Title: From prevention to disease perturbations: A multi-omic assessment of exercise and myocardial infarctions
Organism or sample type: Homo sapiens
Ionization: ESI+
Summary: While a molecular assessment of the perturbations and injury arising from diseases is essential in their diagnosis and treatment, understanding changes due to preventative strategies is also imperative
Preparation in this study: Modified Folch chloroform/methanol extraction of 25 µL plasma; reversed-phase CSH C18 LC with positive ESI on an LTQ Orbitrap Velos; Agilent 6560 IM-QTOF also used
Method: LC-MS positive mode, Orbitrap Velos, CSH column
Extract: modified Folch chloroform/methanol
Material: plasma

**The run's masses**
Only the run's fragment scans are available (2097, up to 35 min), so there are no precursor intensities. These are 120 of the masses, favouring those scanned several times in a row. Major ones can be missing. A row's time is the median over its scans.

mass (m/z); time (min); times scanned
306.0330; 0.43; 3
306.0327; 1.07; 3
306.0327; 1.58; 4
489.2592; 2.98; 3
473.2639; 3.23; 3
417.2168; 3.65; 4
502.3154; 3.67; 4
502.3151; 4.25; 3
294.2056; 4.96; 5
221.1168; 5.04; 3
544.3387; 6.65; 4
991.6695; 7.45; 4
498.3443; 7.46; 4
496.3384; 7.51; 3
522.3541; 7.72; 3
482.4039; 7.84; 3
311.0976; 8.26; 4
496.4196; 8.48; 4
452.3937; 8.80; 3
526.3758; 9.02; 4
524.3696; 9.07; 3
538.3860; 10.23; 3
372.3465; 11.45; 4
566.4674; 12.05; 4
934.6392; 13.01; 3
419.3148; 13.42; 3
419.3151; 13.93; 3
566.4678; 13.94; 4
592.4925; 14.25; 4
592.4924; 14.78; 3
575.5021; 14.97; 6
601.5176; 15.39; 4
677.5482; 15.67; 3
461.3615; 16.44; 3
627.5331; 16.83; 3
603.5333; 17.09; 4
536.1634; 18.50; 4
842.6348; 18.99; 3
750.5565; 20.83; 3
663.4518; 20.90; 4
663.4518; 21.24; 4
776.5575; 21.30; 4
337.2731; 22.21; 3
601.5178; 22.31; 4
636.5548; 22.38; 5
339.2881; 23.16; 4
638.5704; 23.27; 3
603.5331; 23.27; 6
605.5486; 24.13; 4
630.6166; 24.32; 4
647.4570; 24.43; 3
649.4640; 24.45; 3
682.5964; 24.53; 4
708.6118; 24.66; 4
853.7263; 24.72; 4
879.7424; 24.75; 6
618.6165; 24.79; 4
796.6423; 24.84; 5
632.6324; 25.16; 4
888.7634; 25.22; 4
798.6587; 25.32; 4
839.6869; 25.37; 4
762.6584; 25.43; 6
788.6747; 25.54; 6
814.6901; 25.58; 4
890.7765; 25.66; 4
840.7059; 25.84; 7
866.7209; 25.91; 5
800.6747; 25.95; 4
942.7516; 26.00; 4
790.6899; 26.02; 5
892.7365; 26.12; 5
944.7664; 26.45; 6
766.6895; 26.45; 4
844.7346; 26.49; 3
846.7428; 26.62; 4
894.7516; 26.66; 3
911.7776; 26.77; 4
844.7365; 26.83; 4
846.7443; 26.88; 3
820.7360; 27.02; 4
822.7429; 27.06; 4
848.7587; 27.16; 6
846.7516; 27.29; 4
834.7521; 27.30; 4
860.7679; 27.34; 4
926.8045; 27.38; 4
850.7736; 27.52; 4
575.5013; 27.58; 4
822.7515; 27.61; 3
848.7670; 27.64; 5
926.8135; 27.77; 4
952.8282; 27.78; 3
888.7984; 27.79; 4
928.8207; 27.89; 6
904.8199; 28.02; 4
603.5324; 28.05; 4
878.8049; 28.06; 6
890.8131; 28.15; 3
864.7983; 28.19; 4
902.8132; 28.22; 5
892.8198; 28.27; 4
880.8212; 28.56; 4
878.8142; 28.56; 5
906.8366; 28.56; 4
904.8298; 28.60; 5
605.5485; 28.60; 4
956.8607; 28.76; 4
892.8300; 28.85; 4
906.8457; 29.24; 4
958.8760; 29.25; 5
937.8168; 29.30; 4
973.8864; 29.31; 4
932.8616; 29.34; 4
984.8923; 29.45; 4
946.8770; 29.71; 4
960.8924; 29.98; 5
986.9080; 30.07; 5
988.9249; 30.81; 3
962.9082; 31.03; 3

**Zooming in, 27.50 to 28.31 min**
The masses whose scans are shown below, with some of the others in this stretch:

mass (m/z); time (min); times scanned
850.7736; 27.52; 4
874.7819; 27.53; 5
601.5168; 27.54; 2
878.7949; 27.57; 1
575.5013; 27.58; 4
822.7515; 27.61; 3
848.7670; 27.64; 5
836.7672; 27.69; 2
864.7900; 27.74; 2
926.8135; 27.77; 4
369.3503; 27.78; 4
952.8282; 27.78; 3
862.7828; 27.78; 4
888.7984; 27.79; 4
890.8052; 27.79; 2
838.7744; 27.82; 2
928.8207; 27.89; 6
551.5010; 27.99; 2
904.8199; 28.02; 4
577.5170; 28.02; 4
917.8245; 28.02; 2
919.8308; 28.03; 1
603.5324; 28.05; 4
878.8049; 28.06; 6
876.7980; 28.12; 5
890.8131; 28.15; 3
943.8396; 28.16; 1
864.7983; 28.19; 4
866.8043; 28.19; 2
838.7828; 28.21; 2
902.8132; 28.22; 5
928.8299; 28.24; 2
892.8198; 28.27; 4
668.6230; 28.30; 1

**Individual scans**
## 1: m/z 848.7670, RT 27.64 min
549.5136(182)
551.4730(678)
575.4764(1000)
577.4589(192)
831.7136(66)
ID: Ion formula probably C53H102NO6+. A better scan would help confirm this. Much of the strong signal is not assigned to this ion.

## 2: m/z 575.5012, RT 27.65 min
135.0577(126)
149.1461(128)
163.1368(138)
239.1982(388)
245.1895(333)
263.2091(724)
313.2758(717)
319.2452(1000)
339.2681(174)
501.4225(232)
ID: Ion formula probably C37H67O4+. A better scan would help confirm this. Much of the strong signal is not assigned to this ion.

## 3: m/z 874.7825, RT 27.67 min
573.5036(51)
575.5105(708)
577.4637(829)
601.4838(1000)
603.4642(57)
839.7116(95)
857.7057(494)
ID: Ion formula C55H104NO6+; adduct and structure open. A better scan would help confirm this. Much of the strong signal is not assigned to this ion.

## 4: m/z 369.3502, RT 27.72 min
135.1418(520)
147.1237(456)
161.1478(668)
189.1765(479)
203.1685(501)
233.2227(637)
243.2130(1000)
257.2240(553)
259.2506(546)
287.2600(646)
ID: Ion formula probably C27H45+. A better scan would help confirm this. Much of the strong signal is not assigned to this ion.

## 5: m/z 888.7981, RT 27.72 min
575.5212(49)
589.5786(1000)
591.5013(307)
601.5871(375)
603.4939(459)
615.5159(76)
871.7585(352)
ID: Ion formula probably C56H106NO6+.

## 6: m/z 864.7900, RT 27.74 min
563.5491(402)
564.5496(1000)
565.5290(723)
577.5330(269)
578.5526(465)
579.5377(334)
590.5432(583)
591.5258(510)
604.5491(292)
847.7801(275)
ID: Ion formula probably C54H104NO6+. What was isolated is the M+2 isotope of that ion.

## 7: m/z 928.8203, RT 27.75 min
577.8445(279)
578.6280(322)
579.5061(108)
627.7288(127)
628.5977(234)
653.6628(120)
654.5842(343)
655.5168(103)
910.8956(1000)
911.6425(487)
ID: Ion formula probably C59H108NO6+. What was isolated is the M+2 isotope of that ion.

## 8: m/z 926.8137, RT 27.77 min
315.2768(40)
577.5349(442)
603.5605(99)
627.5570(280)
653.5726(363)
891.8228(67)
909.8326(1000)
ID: Ion formula probably C59H108NO6+. A better scan would help confirm this.
Peak assignments:
653.5726 C40H77O6+
627.5570 C38H75O6+
577.5349 C41H69O+

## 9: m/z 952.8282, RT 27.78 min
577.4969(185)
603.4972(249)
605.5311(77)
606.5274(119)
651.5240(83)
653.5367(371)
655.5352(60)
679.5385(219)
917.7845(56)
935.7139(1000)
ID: Ion formula probably C61H110NO6+. A better scan would help confirm this. Much of the strong signal is not assigned to this ion.

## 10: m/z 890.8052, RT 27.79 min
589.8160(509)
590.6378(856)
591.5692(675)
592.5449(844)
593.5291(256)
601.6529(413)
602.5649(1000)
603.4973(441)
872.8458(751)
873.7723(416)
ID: Ion formula probably C56H106NO6+. What was isolated is the M+2 isotope of that ion.

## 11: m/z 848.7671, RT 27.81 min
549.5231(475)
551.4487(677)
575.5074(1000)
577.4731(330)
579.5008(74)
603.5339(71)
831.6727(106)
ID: Ion formula C53H102NO6+; adduct and structure open.

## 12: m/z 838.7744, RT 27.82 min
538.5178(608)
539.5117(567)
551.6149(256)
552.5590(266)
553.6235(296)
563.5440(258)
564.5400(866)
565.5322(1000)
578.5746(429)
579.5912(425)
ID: Ion formula C52H102NO6+; adduct and structure open. What was isolated is the M+2 isotope of that ion.

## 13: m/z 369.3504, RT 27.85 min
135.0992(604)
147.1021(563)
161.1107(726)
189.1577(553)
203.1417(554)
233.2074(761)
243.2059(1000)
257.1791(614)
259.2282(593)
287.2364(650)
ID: Ion formula probably C27H45+. A better scan would help confirm this. Much of the strong signal is not assigned to this ion.

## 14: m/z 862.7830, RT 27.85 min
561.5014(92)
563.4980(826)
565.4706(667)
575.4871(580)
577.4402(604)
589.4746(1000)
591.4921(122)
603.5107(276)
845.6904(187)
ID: Ion formula C54H104NO6+; adduct and structure open. A better scan would help confirm this. Much of the strong signal is not assigned to this ion.

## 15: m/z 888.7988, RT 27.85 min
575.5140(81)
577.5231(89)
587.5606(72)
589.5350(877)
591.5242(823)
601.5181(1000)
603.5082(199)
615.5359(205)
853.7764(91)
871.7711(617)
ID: Ion formula C56H106NO6+; adduct and structure open. A better scan would help confirm this.
Peak assignments:
871.7711 C56H103O6+
615.5359 C40H71O4+
601.5181 C39H69O4+
591.5242 C37H69NO4+•
587.5606 C36H75O5+

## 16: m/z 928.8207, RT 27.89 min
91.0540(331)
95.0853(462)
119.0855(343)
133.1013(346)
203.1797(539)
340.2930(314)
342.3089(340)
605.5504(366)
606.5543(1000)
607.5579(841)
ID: Ion formula probably C59H108NO6+. Likely class: Glycerolipids. What was isolated is the M+2 isotope of that ion.

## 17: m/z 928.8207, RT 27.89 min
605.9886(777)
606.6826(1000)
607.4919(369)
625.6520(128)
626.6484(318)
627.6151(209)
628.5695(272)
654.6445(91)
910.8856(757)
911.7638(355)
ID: Ion formula C59H108NO6+; adduct and structure open. What was isolated is the M+2 isotope of that ion.

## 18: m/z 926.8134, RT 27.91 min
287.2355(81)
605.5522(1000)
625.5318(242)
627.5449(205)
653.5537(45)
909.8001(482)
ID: Ion formula probably C59H108NO6+.
Peak assignments:
287.2355 C20H31O+

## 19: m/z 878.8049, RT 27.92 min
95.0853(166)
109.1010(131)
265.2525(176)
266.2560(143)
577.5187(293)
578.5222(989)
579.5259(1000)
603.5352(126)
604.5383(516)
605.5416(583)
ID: Ion formula probably C55H106NO6+. What was isolated is the M+2 isotope of that ion.

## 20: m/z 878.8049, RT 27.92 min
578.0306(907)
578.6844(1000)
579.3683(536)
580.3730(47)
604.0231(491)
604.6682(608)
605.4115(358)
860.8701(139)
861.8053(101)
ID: Ion formula probably C55H106NO6+. What was isolated is the M+2 isotope of that ion.

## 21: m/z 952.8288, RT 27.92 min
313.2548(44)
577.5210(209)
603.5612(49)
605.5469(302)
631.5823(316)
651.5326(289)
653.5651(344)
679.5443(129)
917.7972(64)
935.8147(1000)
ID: Ion formula probably C61H110NO6+. A better scan would help confirm this.

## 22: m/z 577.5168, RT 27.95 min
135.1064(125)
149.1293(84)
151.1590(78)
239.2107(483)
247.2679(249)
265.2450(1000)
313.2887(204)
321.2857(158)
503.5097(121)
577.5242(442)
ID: Ion formula C37H69O4+; adduct and structure open. A better scan would help confirm this. Much of the strong signal is not assigned to this ion.

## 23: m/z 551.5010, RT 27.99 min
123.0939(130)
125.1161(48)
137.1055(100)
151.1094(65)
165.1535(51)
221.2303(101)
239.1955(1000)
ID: Ion formula C35H67O4+; adduct and structure open. A better scan would help confirm this. Much of the strong signal is not assigned to this ion.

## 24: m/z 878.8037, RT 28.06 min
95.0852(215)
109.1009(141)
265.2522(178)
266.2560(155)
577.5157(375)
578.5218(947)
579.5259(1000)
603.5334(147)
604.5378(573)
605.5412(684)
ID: Ion formula probably C55H106NO6+. What was isolated is the M+2 isotope of that ion.

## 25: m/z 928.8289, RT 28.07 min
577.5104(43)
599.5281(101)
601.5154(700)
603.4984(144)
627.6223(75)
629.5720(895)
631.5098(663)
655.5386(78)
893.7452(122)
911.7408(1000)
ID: Ion formula C59H110NO6+; adduct and structure open.

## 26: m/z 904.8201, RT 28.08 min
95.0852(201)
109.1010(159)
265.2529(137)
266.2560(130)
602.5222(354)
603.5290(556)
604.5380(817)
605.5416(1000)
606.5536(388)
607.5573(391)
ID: Ion formula probably C57H108NO6+. What was isolated is the M+2 isotope of that ion.

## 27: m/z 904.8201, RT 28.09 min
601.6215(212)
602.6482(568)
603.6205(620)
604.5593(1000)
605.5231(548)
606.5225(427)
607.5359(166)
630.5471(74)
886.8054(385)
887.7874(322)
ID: Ion formula probably C57H108NO6+. What was isolated is the M+2 isotope of that ion.

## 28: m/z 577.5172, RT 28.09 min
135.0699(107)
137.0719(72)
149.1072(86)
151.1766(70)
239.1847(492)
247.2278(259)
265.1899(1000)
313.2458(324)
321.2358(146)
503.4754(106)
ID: Ion formula C37H69O4+; adduct and structure open. A better scan would help confirm this. Much of the strong signal is not assigned to this ion.

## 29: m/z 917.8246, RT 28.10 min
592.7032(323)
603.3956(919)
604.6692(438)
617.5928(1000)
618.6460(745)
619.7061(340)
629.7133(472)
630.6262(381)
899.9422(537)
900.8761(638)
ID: Ion formula probably C57H109N2O6+. A better scan would help confirm this.

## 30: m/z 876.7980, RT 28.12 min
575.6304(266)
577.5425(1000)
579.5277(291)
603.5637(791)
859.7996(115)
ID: Ion formula C55H106NO6+; adduct and structure open. A better scan would help confirm this.

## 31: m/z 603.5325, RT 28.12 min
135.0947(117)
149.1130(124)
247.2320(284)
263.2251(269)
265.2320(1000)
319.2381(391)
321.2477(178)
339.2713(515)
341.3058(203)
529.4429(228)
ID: Ion formula probably C39H71O4+. Much of the strong signal is not assigned to this ion.

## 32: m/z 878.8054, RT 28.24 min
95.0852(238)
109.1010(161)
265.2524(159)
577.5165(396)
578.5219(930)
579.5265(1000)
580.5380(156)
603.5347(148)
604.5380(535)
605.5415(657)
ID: Ion formula C55H106NO6+; adduct and structure open. What was isolated is the M+2 isotope of that ion.

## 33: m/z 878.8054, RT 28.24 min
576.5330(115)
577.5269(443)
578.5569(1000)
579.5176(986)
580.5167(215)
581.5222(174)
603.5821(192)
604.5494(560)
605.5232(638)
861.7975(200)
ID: Ion formula C55H106NO6+; adduct and structure open. What was isolated is the M+2 isotope of that ion.

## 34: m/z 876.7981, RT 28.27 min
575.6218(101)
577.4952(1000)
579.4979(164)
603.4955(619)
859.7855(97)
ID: Ion formula probably C55H106NO6+. Much of the strong signal is not assigned to this ion.

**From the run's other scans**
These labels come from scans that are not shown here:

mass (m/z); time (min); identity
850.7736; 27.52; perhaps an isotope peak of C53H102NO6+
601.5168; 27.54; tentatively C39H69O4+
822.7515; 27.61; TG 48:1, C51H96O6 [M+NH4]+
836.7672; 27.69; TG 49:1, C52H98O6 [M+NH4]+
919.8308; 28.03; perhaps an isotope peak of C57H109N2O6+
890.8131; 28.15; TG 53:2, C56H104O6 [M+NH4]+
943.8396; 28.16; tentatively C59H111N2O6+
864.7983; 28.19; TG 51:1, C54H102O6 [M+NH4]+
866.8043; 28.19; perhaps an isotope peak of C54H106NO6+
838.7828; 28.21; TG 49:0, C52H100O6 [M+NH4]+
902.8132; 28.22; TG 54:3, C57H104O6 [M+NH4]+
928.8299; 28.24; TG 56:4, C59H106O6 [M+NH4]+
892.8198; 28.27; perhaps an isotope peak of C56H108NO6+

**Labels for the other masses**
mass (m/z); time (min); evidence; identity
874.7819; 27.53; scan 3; probably C55H104NO6+ (the spectrum may be mixed)
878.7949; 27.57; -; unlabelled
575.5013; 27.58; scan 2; tentatively C37H67O4+ (the spectrum may be mixed)
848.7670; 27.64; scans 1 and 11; tentatively C53H102NO6+ (the spectrum may be mixed)
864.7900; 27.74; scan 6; perhaps an isotope peak of C54H104NO6+
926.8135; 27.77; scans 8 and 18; tentatively C59H108NO6+
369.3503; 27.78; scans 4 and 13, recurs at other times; tentatively C27H45+ (the spectrum may be mixed) (perhaps background, or a peak's tail)
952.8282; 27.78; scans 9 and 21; tentatively C61H110NO6+ (the spectrum may be mixed)
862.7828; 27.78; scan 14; probably C54H104NO6+ (the spectrum may be mixed)
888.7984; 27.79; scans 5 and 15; tentatively C56H106NO6+
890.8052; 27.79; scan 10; perhaps an isotope peak of C56H106NO6+
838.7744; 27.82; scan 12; perhaps an isotope peak of C52H102NO6+
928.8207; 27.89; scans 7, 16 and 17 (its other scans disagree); perhaps an isotope peak of C59H108NO6+
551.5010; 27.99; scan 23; probably C35H67O4+ (the spectrum may be mixed)
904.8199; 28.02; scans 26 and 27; perhaps an isotope peak of C57H108NO6+
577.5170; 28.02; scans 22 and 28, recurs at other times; probably C37H69O4+ (the spectrum may be mixed) (perhaps background, or a peak's tail)
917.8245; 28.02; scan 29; tentatively C57H109N2O6+
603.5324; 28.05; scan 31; tentatively C39H71O4+ (the spectrum may be mixed)
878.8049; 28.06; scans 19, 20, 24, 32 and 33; perhaps an isotope peak of C55H106NO6+
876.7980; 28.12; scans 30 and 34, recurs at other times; probably C55H106NO6+ (perhaps background, or a peak's tail)
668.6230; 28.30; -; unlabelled